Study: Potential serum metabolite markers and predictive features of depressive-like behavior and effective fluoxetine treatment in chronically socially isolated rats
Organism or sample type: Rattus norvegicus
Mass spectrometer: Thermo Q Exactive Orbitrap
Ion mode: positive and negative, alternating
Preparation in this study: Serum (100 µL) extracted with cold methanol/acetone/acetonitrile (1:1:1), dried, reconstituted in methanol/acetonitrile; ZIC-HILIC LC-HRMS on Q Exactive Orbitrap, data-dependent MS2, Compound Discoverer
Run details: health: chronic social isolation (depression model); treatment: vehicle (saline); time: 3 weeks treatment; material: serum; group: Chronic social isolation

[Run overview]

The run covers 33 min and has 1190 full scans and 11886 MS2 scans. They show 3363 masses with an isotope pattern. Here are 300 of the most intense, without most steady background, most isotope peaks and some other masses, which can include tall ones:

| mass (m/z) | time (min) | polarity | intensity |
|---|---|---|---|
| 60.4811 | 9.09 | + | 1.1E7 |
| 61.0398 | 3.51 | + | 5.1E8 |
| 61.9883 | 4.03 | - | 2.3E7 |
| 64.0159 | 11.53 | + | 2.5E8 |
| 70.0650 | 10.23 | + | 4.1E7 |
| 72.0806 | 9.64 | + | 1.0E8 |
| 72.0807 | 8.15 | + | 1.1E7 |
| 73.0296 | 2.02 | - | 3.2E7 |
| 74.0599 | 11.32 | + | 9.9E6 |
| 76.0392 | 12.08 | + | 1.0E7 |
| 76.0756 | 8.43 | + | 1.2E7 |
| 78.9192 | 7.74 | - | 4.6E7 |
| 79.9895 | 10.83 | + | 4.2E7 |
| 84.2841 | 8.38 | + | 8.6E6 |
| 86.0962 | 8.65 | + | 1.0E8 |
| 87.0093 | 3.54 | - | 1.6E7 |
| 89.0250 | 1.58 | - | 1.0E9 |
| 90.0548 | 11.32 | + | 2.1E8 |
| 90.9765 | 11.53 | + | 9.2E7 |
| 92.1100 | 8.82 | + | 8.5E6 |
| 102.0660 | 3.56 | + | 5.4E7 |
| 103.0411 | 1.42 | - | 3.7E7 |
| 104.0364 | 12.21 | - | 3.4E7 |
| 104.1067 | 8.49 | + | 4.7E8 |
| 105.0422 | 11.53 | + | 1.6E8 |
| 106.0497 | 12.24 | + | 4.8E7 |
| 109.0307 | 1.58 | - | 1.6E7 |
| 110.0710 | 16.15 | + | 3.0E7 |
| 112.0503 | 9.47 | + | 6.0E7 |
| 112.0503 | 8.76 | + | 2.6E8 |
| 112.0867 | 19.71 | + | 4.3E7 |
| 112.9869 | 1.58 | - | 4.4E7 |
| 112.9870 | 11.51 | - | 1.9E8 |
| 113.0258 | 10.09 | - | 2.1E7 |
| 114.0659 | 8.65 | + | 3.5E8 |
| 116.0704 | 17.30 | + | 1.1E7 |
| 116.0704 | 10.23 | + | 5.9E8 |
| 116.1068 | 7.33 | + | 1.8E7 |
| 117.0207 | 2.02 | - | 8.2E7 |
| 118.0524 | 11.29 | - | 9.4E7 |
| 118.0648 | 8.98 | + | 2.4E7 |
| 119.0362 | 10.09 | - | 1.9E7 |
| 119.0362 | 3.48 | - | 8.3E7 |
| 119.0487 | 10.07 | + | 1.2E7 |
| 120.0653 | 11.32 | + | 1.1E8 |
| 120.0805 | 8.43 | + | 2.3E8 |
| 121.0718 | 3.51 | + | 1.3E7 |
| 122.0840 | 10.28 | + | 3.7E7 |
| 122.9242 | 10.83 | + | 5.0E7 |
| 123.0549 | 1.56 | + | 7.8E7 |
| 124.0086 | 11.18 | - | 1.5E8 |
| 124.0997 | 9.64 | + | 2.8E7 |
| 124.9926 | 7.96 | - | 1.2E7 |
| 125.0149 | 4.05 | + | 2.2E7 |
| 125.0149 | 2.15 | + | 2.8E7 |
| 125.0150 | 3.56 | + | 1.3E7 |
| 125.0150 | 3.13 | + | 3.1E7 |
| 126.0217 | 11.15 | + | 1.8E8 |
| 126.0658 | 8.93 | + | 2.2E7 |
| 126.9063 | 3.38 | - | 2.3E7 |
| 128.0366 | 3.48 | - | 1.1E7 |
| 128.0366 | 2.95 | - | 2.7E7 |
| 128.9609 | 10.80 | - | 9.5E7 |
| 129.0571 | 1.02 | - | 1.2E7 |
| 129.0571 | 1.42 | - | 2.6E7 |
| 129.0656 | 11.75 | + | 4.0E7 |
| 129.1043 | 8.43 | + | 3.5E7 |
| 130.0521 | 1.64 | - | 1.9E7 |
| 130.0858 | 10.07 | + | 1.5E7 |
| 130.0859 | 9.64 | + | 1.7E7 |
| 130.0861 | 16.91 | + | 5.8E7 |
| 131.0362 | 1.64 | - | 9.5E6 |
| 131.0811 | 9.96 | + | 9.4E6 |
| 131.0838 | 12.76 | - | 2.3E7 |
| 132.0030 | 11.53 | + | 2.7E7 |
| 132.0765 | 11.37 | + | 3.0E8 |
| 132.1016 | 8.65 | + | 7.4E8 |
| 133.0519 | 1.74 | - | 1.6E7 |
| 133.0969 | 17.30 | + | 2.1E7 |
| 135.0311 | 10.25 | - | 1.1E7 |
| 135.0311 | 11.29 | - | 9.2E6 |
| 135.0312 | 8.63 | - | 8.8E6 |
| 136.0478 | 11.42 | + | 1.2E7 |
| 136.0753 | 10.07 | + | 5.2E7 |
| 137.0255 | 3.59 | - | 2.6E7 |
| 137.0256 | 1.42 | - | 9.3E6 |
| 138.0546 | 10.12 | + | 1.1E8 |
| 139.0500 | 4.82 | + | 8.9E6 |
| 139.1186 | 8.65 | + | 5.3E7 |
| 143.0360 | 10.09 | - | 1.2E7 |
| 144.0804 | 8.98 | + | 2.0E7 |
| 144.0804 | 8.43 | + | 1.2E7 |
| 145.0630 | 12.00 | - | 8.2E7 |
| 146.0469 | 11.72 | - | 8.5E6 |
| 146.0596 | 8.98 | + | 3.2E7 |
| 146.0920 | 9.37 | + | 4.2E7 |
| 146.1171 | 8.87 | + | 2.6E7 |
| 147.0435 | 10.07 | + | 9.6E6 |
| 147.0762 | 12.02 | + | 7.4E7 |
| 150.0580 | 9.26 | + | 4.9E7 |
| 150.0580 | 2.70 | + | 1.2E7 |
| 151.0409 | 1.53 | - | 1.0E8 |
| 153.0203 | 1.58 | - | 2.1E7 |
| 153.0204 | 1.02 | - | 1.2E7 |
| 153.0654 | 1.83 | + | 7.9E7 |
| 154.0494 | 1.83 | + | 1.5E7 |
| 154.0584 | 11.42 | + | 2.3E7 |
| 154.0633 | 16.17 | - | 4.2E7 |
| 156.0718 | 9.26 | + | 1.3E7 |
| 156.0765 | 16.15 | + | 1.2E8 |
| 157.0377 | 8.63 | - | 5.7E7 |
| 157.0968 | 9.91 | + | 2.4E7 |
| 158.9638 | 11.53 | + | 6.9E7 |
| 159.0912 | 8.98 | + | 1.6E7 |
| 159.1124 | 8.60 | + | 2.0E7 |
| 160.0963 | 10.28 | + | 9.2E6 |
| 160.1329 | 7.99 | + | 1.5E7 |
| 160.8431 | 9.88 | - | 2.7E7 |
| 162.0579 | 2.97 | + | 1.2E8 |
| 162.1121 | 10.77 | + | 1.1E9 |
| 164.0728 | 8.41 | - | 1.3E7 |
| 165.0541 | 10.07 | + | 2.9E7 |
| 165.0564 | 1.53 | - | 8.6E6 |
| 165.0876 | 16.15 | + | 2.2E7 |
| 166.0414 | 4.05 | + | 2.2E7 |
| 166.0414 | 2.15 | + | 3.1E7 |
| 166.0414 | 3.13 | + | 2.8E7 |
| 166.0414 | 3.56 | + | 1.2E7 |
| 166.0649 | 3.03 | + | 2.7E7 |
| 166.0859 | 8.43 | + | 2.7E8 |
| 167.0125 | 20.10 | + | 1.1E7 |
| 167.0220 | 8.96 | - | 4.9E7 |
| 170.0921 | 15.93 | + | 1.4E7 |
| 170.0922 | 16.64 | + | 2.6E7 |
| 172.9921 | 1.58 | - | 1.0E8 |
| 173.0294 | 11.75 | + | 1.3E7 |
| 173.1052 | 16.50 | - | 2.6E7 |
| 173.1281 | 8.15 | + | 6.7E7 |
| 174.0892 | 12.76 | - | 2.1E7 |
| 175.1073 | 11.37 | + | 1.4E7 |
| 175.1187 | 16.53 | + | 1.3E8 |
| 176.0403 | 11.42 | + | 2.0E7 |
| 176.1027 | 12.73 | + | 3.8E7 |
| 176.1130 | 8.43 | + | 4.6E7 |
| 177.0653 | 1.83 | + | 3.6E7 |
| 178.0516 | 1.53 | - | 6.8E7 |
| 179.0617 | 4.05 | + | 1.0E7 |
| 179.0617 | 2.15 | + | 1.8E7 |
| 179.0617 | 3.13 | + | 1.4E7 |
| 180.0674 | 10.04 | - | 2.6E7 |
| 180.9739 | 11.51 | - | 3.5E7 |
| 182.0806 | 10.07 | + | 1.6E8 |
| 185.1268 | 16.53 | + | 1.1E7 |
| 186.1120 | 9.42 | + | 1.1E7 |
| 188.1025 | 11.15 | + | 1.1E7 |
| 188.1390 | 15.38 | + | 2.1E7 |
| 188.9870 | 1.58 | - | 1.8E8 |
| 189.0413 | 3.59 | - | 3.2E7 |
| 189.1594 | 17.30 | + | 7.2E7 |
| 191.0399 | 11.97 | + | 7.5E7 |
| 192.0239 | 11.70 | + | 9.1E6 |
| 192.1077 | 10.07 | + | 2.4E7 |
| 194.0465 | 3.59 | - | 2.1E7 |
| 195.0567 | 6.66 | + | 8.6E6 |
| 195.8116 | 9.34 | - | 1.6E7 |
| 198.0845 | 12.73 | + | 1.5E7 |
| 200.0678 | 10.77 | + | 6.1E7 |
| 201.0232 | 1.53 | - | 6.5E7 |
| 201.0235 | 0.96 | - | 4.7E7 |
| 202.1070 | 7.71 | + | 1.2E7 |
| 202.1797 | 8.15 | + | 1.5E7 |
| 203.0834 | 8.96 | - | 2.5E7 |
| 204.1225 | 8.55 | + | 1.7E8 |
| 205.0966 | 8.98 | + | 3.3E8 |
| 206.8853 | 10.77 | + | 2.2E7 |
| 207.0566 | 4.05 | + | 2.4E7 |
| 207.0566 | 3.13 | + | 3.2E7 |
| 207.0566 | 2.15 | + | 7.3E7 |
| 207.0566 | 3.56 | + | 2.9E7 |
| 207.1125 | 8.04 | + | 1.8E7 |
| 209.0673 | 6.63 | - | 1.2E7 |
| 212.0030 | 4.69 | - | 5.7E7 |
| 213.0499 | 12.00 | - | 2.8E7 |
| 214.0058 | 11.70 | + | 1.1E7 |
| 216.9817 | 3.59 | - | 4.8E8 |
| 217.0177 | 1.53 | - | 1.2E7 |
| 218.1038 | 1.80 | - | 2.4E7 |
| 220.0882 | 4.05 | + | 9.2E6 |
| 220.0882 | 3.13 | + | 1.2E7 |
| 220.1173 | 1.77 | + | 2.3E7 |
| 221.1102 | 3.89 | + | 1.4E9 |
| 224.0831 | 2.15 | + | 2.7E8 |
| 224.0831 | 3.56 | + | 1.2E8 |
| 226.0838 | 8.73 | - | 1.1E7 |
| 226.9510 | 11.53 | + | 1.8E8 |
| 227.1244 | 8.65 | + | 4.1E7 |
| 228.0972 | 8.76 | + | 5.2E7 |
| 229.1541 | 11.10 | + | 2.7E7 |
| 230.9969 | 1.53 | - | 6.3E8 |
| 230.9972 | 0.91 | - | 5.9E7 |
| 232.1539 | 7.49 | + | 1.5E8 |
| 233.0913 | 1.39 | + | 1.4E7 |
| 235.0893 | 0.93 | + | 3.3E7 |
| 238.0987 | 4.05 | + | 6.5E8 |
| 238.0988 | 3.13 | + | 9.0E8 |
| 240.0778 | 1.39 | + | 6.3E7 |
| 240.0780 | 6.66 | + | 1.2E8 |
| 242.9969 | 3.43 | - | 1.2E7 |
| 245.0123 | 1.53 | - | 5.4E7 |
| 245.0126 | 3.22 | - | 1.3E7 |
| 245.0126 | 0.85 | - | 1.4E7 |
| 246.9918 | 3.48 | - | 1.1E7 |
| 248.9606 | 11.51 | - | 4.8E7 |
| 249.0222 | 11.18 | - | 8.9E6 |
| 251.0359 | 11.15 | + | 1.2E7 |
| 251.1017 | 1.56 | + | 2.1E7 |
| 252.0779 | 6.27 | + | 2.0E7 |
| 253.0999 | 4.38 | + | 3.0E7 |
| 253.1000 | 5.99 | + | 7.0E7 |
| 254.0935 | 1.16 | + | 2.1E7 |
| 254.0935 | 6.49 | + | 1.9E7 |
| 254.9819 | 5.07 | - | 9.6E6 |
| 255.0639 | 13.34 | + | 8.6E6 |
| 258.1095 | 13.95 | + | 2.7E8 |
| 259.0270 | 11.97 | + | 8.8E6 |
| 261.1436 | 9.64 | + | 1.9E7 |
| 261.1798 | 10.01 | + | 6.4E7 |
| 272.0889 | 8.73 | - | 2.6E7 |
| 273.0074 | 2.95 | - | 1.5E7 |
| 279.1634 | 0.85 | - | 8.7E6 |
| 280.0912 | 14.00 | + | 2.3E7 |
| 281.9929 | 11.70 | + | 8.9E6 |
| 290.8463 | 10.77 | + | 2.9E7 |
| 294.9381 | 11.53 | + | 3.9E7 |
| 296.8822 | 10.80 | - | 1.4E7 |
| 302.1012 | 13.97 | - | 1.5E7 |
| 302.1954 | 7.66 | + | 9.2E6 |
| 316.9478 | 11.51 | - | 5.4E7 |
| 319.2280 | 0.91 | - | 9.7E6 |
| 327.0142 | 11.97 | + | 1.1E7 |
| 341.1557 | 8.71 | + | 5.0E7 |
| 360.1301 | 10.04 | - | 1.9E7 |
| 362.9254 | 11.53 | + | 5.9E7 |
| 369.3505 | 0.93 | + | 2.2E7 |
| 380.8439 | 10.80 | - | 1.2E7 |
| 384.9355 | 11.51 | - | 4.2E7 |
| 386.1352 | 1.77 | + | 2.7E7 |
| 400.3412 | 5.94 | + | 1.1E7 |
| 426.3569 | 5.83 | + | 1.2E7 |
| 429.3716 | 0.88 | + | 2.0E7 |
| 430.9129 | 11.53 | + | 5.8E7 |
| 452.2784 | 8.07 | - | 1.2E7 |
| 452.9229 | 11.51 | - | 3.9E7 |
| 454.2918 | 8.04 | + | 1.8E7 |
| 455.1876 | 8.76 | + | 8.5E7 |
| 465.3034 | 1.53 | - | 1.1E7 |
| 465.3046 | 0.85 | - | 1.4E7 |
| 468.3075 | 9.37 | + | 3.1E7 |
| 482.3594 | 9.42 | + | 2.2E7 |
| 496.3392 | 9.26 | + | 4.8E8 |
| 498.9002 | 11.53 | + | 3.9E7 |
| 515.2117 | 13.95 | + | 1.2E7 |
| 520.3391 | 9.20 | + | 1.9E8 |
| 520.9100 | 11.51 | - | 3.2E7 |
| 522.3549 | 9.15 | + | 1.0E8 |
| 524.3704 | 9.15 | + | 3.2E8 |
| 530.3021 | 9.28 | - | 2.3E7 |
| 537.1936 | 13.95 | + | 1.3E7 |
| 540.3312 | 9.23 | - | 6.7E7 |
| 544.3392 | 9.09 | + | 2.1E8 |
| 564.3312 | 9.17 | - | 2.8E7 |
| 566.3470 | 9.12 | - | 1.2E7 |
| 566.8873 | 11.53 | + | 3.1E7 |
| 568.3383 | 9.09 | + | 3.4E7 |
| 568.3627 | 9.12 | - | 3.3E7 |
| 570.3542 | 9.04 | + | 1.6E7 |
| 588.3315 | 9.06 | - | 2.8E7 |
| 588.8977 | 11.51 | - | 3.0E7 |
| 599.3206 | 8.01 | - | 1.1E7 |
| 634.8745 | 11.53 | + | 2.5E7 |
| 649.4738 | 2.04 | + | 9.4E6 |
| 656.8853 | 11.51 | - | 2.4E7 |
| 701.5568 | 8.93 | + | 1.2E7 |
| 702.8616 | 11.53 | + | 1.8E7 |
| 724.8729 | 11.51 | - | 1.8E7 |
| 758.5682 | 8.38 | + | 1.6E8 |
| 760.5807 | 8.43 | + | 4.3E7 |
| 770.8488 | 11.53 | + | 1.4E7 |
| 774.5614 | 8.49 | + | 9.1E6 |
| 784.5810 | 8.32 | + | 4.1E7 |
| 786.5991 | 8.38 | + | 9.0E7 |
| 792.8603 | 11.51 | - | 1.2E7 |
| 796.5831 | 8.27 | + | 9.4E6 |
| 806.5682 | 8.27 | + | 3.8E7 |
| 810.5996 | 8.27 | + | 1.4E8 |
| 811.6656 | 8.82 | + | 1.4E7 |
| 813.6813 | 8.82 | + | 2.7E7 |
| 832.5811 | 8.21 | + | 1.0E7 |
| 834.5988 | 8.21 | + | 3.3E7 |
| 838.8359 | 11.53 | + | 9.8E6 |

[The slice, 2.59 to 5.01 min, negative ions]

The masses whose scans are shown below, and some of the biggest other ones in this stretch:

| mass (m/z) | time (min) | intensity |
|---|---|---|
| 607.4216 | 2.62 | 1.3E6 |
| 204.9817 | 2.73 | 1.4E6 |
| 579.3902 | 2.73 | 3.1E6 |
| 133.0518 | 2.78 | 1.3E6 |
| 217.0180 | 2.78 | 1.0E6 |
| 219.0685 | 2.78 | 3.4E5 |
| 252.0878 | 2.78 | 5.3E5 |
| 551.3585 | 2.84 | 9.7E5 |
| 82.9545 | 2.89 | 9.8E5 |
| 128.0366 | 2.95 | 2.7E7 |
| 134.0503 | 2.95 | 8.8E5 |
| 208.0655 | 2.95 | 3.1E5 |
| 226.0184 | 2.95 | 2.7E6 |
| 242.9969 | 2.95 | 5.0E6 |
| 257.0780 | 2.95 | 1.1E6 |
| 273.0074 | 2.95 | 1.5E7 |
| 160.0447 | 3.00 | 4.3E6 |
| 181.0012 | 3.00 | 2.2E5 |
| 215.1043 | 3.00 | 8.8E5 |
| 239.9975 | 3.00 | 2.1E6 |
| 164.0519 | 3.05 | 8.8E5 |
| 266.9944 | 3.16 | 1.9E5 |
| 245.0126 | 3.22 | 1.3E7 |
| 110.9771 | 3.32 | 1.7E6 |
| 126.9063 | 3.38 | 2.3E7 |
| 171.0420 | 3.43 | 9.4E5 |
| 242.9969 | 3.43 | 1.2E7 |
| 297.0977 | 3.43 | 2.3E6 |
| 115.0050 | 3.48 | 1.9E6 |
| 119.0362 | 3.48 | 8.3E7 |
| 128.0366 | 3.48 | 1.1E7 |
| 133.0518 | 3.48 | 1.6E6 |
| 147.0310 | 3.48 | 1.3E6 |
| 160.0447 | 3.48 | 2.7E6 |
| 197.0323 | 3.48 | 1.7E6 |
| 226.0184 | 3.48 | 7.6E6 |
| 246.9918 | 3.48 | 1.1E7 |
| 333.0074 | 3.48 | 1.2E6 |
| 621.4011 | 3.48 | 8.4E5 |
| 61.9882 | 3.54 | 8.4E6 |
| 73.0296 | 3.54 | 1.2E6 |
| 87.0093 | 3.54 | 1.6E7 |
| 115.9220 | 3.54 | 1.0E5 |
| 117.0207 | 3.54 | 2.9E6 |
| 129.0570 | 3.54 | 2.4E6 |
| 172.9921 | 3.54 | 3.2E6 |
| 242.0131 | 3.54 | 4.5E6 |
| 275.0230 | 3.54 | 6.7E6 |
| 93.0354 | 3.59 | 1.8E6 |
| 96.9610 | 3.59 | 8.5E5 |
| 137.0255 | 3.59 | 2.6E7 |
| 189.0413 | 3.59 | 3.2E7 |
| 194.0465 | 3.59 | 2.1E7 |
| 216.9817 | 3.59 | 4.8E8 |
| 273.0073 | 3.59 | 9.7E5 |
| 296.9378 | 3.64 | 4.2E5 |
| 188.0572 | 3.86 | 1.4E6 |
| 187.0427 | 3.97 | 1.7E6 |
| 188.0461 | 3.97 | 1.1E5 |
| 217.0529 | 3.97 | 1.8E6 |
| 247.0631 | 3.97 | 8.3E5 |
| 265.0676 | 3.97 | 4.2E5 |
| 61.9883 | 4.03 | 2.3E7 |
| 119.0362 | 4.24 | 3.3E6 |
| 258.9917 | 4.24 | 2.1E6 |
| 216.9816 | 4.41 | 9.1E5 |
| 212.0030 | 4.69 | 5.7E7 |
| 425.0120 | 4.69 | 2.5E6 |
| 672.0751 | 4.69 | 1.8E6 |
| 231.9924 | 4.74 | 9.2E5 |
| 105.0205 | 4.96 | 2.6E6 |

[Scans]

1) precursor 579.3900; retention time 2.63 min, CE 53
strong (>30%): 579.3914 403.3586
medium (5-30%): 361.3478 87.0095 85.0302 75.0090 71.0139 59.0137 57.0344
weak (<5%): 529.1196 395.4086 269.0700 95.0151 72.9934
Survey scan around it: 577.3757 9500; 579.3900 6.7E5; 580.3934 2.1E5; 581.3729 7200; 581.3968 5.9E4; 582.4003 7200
Peaks explained: 403.3586 C27H47O2-, 87.0095 C3H3O3-, 85.0302 C4H5O2-, 75.0090 C2H3O3-, 71.0139 C3H3O2-, 59.0137 C2H3O2-. C33H55O8-; most likely C33H56O8 as [M-H]-. No structure assigned. Confidence 0.93.
Candidates for C33H56O8 [M-H]-, with the chance of each:
CCCCCCCCCCCCCCCCCCCCCc1cc(O)cc(OC2OC(C(=O)O)C(O)C(O)C2O)c1 (in silico) 19%
not listed 81%

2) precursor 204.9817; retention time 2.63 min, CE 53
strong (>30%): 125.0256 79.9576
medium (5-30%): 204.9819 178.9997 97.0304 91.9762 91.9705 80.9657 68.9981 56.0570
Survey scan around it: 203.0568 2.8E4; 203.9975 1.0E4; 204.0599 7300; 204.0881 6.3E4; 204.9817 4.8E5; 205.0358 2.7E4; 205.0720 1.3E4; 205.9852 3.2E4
Peaks explained: 125.0256 C6H5O3-, 97.0304 C5H5O2-, 80.9657 HO3S-. Ion formula probably C6H5O6S-. Confidence 0.80.

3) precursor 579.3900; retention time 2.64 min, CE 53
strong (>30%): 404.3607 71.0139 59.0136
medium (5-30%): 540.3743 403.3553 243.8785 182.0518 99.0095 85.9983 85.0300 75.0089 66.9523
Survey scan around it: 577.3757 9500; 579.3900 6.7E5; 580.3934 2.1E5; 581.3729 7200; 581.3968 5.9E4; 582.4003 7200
Composition C33H55O8-; not identified further. This scan alone may not settle the call.

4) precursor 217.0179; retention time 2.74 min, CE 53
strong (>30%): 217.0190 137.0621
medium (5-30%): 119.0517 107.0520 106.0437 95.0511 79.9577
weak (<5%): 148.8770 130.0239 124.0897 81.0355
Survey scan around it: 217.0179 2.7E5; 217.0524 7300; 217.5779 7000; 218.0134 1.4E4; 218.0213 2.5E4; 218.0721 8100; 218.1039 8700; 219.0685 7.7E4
Fragments: 137.0621 C8H9O2-, 95.0511 C6H7O-. C8H9O5S-; most likely C8H10O5S as [M-H]-. No structure assigned. Confidence 0.94. Likely class: Organic sulfuric acids and derivatives.
Candidates for C8H10O5S [M-H]-, with the chance of each:
Tyrosol 4-sulfate, O=S(=O)(O)Oc1ccc(CCO)cc1 44%
not listed 56%

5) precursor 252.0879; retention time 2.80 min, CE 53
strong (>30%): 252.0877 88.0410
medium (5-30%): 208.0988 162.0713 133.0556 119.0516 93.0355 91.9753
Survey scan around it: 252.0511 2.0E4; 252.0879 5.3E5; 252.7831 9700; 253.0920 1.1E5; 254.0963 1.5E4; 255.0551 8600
C12H14NO5-; most likely C12H15NO5 as [M-H]-. No structure assigned. Confidence 0.92. Likely class: Carboxylic acids and derivatives.
Candidates for C12H15NO5 [M-H]-, with the chance of each:
1-carboxyethyltyrosine, CC(NC(Cc1ccc(O)cc1)C(=O)O)C(=O)O 14%
COCC(=O)NC(Cc1ccc(O)cc1)C(=O)O 12%
not listed 74%

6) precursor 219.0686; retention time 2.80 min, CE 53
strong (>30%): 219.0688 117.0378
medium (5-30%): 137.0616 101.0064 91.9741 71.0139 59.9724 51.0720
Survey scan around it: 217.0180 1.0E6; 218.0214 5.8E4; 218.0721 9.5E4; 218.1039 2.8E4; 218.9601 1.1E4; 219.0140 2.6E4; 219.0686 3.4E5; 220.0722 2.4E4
Tentative formulas, best first: C9H15O4S- 0.32.

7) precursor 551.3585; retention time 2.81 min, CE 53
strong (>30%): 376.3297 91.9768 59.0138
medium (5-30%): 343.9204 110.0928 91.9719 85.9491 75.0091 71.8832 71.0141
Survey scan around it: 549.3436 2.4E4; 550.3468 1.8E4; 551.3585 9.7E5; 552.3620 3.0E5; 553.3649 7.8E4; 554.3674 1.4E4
Ion formula probably C31H51O8-. This scan alone may not settle the call. Some main peaks are unassigned, so the spectrum may be mixed.

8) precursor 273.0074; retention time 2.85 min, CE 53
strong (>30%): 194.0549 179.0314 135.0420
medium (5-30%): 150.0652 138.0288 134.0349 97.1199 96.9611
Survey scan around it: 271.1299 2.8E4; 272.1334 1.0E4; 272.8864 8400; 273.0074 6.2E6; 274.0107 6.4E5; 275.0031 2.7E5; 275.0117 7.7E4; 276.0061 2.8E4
Ion formula probably C10H9O7S-. Some main peaks are unassigned, so the spectrum may be mixed.

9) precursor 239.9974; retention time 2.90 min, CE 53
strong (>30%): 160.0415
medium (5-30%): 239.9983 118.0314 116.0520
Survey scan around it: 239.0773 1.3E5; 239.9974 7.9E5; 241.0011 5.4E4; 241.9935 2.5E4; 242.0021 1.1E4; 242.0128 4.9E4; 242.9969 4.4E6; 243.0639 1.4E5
C9H6NO5S-; most likely C9H7NO5S as [M-H]-. No structure assigned. Confidence 0.96.

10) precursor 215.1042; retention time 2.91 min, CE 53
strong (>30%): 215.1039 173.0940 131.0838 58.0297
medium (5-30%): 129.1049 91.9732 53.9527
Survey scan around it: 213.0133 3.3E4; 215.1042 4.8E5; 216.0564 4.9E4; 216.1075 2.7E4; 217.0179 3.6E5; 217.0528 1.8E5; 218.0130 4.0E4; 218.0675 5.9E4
Peaks explained: 173.0940 C7H13N2O3-, 58.0297 C2H4NO-. C9H16N2O4, seen as [M-H]-; assigned to 2,5-Bis(acetylamino)pentanoic acid, CC(=O)NCCCC(NC(C)=O)C(=O)O. Confidence 0.96. Likely class: Carboxylic acids and derivatives.
Candidates for C9H16N2O4 [M-H]-, with the chance of each:
2,5-Bis(acetylamino)pentanoic acid, CC(=O)NCCCC(NC(C)=O)C(=O)O 96%
not listed 4%

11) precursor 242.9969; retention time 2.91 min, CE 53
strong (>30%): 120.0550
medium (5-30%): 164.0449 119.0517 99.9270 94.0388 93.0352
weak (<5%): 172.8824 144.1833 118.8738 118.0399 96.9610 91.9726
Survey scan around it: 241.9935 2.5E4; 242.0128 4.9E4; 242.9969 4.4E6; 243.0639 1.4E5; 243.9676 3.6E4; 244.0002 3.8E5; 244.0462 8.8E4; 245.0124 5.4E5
Composition C9H7O6S-; not identified further. This scan alone may not settle the call. Some main peaks are unassigned, so the spectrum may be mixed.

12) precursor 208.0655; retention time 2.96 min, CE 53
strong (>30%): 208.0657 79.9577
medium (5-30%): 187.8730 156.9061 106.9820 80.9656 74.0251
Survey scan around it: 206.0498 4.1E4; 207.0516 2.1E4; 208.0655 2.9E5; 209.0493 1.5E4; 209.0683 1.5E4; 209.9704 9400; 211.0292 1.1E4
Assigned product ions: 106.9820 C2H3O3S-, 80.9656 HO3S-, 74.0251 C2H4NO2-. Composition C7H14NO4S-; not identified further. Confidence 1.00.

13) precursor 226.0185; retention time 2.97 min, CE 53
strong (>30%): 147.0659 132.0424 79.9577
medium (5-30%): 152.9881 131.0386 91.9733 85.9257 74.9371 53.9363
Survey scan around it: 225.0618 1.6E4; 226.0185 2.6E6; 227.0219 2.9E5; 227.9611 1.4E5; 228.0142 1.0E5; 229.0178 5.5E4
Ion formula probably C9H8NO4S-.

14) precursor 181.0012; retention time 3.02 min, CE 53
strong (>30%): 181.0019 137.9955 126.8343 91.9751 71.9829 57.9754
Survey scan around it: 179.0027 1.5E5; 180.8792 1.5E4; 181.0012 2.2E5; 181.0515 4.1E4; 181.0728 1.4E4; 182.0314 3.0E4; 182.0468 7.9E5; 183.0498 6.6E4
Likely inorganic or metal-containing ion. Confidence 0.65.

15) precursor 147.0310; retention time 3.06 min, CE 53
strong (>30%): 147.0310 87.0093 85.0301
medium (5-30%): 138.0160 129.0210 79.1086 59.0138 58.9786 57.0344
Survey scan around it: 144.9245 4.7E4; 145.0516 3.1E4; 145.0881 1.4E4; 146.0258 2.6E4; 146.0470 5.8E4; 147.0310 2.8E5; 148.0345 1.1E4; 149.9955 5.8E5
Fragments: 87.0093 C3H3O3-, 85.0301 C4H5O2-. Composition C5H7O5-; not identified further. Confidence 0.92.

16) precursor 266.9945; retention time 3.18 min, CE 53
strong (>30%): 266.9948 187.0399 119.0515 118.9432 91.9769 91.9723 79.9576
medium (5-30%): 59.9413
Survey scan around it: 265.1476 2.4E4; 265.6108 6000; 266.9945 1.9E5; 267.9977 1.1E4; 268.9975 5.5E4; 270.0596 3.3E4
Ion formula probably C9H8NaO6S-. This ion alone may not settle the call.

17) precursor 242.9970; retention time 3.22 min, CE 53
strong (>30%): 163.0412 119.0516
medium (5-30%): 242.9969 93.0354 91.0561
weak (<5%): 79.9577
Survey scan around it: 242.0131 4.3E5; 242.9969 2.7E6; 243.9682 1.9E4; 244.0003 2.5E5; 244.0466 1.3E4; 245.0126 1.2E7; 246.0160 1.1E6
Assigned product ions: 163.0412 C9H7O3-, 119.0516 C8H7O-. C9H7O6S-; most likely C9H8O6S as [M-H]-. No structure assigned. Confidence 0.99. Likely class: Cinnamic acids and derivatives.
Candidates for C9H8O6S [M-H]-, with the chance of each:
4-Hydroxycinnamic acid sulfate, O=C(O)C=Cc1ccc(OS(=O)(=O)O)cc1 20%
3-(2-sulfooxyphenyl)prop-2-enoic acid, O=C(O)C=Cc1ccccc1OS(=O)(=O)O 8%
3-Hydroxycinnamate sulfate, O=C(O)C=Cc1cccc(OS(=O)(=O)O)c1 3%
not listed 69%

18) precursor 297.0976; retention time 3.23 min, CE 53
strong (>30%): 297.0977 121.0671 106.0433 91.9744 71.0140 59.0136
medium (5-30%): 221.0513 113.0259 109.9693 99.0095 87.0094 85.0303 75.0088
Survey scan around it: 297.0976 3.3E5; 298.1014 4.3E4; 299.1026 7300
Peaks explained: 121.0671 C8H9O-, 75.0088 C2H3O3-, 71.0140 C3H3O2-, 59.0136 C2H3O2-. C14H17O7-; most likely C14H18O7 as [M-H]-. No structure assigned. Confidence 0.96. Likely class: Organooxygen compounds.
Candidates for C14H18O7 [M-H]-, with the chance of each:
4-ethylphenol glucuronide, CCc1ccc(OC2OC(C(=O)O)C(O)C(O)C2O)cc1 17%
6-(3-ethylphenoxy)-3,4,5-trihydroxyoxane-2-carboxylic acid, CCc1cccc(OC2OC(C(=O)O)C(O)C(O)C2O)c1 5%
CCc1ccccc1OC1OC(C(=O)O)C(O)C(O)C1O (in silico) 3%
not listed 75%

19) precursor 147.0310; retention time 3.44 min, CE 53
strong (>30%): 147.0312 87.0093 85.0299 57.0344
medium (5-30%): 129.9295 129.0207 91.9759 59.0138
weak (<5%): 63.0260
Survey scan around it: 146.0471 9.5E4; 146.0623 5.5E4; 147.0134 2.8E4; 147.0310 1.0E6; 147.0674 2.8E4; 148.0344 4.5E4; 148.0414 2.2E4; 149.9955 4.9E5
Peaks explained: 87.0093 C3H3O3-, 85.0299 C4H5O2-, 57.0344 C3H5O-. Composition C5H7O5-; not identified further. Confidence 0.92.

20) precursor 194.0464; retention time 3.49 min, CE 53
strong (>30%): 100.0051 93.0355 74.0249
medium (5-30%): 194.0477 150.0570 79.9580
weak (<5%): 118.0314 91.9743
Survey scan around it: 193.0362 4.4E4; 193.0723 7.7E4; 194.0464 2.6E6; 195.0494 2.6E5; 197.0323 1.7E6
Composition C9H8NO4-; not identified further. Confidence 1.00. Likely class: Carboxylic acids and derivatives.

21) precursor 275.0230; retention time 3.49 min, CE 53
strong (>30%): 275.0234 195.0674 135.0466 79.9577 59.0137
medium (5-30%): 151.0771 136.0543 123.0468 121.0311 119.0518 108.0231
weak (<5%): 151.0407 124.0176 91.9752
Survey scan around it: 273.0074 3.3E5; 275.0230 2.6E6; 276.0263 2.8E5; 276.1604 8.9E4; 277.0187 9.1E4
Losses: O3S (sulfur trioxide) to 195.0674. Diagnostic: 59.0137 acetate or sugar cross-ring ion. Putatively Dihydro-ferulic acid sulfate (C10H12O7S, [M-H]-): COc1cc(CCC(=O)O)ccc1OS(=O)(=O)O. (Phenylpropanoids and polyketides > Phenylpropanoic acids)

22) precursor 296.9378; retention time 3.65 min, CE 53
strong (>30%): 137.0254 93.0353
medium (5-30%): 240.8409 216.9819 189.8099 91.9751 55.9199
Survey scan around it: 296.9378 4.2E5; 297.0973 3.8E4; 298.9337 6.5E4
Assigned product ions: 216.9819 C7H5O6S-, 137.0254 C7H5O3-, 93.0353 C6H5O-. C7H5O9S2-; most likely C7H6O9S2 as [M-H]-. No structure assigned. Confidence 0.93.
Candidates for C7H6O9S2 [M-H]-, with the chance of each:
O=C(O)c1ccc(OS(=O)(=O)O)c(S(=O)(=O)O)c1 (in silico) 9%
sulfo 2-sulfooxybenzoate, O=C(OS(=O)(=O)O)c1ccccc1OS(=O)(=O)O 4%
O=C(OS(=O)(=O)O)c1ccc(OS(=O)(=O)O)cc1 (in silico) 3%
not listed 84%

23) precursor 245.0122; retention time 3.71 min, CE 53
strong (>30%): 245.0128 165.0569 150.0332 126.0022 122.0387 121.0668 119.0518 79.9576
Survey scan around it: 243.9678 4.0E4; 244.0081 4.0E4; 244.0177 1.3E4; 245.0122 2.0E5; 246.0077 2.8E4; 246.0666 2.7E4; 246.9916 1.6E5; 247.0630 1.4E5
Fragments: 165.0569 C9H9O3-, 121.0668 C8H9O-. C9H9O6S-; most likely C9H10O6S as [M-H]-. No structure assigned. Confidence 0.94.
Candidates for C9H10O6S [M-H]-, with the chance of each:
COc1cc(C(C)=O)ccc1OS(=O)(=O)O (in silico) 13%
Paeonol sulfate, COc1ccc(C(C)=O)c(OS(=O)(=O)O)c1 5%
not listed 82%

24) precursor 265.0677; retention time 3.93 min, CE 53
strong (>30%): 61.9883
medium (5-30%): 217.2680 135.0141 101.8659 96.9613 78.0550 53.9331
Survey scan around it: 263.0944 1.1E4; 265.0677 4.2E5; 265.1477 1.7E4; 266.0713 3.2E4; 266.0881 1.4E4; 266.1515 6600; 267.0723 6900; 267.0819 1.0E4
Ion formula probably C8H13N2O8-. This scan alone may not settle the call. Confidence 0.80.

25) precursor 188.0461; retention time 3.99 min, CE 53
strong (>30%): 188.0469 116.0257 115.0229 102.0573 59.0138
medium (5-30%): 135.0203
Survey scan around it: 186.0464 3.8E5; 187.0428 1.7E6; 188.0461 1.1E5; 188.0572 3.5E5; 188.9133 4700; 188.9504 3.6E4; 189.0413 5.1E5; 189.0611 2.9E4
Ion formula probably C8H11O3S-. What was isolated is the M+1 isotope of that ion. The spectrum may be mixed.

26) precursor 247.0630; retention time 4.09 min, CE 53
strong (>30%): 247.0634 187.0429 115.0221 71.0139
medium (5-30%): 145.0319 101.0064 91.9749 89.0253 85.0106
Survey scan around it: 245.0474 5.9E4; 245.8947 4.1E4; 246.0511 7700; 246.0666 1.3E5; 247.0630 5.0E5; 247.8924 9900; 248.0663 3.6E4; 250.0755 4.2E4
Neutral losses: C2H4O2 to 187.0429, C5H8O4 to 115.0221, C6H10O4 to 101.0064, C6H10O5 to 85.0106.

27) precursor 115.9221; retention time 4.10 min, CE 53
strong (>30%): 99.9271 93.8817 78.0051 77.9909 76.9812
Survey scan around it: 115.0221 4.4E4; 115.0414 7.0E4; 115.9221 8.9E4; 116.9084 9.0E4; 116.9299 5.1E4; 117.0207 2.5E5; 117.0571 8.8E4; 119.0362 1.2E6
Likely inorganic or metal-containing ion. Confidence 0.65.

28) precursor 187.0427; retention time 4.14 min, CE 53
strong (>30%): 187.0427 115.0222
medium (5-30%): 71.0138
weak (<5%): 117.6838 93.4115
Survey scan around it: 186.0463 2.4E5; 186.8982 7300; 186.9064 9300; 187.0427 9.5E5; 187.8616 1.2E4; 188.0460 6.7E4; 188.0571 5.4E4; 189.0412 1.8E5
C8H11O3S-; most likely C8H12O3S as [M-H]-. No structure assigned. This scan alone may not settle the call. Confidence 0.76.

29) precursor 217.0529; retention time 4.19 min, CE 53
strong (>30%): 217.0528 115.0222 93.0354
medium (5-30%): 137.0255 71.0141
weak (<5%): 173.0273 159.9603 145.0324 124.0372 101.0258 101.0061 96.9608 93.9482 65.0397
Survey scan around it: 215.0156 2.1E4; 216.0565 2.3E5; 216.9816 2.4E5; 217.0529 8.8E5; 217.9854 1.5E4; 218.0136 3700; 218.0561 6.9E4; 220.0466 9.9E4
Tentative formulas, best first: C9H13O4S- 0.31.

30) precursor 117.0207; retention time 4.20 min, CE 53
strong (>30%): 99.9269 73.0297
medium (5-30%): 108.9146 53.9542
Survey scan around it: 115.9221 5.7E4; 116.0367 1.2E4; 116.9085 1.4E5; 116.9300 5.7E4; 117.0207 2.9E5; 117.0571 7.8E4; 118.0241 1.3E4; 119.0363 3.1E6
Likely inorganic or metal-containing ion. Confidence 0.65.

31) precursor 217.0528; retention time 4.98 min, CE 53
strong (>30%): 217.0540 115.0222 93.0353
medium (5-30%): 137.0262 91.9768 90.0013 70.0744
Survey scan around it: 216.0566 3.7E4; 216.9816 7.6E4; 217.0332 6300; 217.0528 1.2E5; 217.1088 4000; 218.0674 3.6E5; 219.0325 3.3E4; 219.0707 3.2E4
Tentative formulas, best first: C9H13O4S- 0.42.

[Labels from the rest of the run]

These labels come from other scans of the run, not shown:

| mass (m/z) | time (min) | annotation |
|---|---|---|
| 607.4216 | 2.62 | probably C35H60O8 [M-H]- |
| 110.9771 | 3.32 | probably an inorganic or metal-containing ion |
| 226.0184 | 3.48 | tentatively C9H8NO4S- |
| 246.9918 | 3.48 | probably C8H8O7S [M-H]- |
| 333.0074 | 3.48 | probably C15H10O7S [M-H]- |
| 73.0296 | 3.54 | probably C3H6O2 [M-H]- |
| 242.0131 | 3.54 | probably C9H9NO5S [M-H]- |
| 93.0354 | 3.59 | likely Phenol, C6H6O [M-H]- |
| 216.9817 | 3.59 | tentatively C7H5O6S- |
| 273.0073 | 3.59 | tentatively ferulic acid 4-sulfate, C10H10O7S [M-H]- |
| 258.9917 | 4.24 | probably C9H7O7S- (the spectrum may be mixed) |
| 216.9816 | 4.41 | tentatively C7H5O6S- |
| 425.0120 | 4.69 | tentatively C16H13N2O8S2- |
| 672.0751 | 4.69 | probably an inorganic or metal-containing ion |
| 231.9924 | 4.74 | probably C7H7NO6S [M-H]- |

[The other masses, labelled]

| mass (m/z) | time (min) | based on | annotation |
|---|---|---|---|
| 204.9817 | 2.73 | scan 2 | tentatively C6H5O6S- |
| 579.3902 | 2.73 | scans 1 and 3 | probably C33H56O8 [M-H]- |
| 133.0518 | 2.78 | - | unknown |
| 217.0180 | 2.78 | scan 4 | probably C8H10O5S [M-H]- |
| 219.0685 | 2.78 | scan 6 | unknown |
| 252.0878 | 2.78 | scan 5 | probably C12H15NO5 [M-H]- |
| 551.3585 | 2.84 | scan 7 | tentatively C31H51O8- (the spectrum may be mixed) |
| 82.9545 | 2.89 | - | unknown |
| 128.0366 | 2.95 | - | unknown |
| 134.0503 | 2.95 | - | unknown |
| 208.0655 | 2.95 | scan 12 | C7H14NO4S- |
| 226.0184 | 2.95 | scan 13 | tentatively C9H8NO4S- |
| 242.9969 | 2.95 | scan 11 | probably C9H7O6S- (the spectrum may be mixed) |
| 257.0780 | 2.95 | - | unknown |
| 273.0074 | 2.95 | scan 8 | tentatively C10H9O7S- (the spectrum may be mixed) |
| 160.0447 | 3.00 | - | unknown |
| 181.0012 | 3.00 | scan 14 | probably an inorganic or metal-containing ion |
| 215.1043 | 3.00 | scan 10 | 2,5-Bis(acetylamino)pentanoic acid, C9H16N2O4 [M-H]- |
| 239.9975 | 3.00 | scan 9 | probably C9H7NO5S [M-H]- |
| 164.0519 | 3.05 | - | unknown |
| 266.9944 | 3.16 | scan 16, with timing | probably [M+Na-2H]- of the molecule that gives 245.0126 (C9H10O6S) |
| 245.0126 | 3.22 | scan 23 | probably C9H10O6S [M-H]- |
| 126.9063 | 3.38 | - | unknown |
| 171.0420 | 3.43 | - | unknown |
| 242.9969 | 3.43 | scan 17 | probably C9H8O6S [M-H]- |
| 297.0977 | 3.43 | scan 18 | probably C14H18O7 [M-H]- |
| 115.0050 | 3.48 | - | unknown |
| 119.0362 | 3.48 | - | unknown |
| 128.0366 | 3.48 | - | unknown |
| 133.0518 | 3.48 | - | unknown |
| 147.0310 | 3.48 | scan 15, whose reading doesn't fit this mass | unknown |
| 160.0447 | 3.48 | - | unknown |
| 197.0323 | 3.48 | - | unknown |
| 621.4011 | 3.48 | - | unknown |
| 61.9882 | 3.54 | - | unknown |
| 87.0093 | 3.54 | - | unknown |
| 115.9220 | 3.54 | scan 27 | probably an inorganic or metal-containing ion |
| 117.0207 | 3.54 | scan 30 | probably an inorganic or metal-containing ion |
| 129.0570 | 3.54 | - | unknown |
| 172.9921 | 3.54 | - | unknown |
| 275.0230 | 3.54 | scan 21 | putatively Dihydro-ferulic acid sulfate, C10H12O7S [M-H]- |
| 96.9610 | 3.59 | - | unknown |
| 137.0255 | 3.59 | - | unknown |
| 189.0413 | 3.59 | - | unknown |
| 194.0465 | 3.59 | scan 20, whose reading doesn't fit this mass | unknown |
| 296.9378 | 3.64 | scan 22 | probably C7H6O9S2 [M-H]- |
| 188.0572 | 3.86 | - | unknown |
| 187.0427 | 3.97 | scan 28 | probably C8H12O3S [M-H]- |
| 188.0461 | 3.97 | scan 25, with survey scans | probably an isotope peak of 187.0427 |
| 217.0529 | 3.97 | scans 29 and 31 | unknown |
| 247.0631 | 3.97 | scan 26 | unknown |
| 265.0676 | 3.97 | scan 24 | tentatively C8H13N2O8- |
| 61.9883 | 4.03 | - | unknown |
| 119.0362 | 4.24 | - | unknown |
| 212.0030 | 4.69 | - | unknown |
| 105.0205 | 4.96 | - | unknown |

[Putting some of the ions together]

- At 3.22 min, 2 masses probably come from one molecule, C9H10O6S: 245.0126 [M-H]- and 266.9944 [M+Na-2H]-.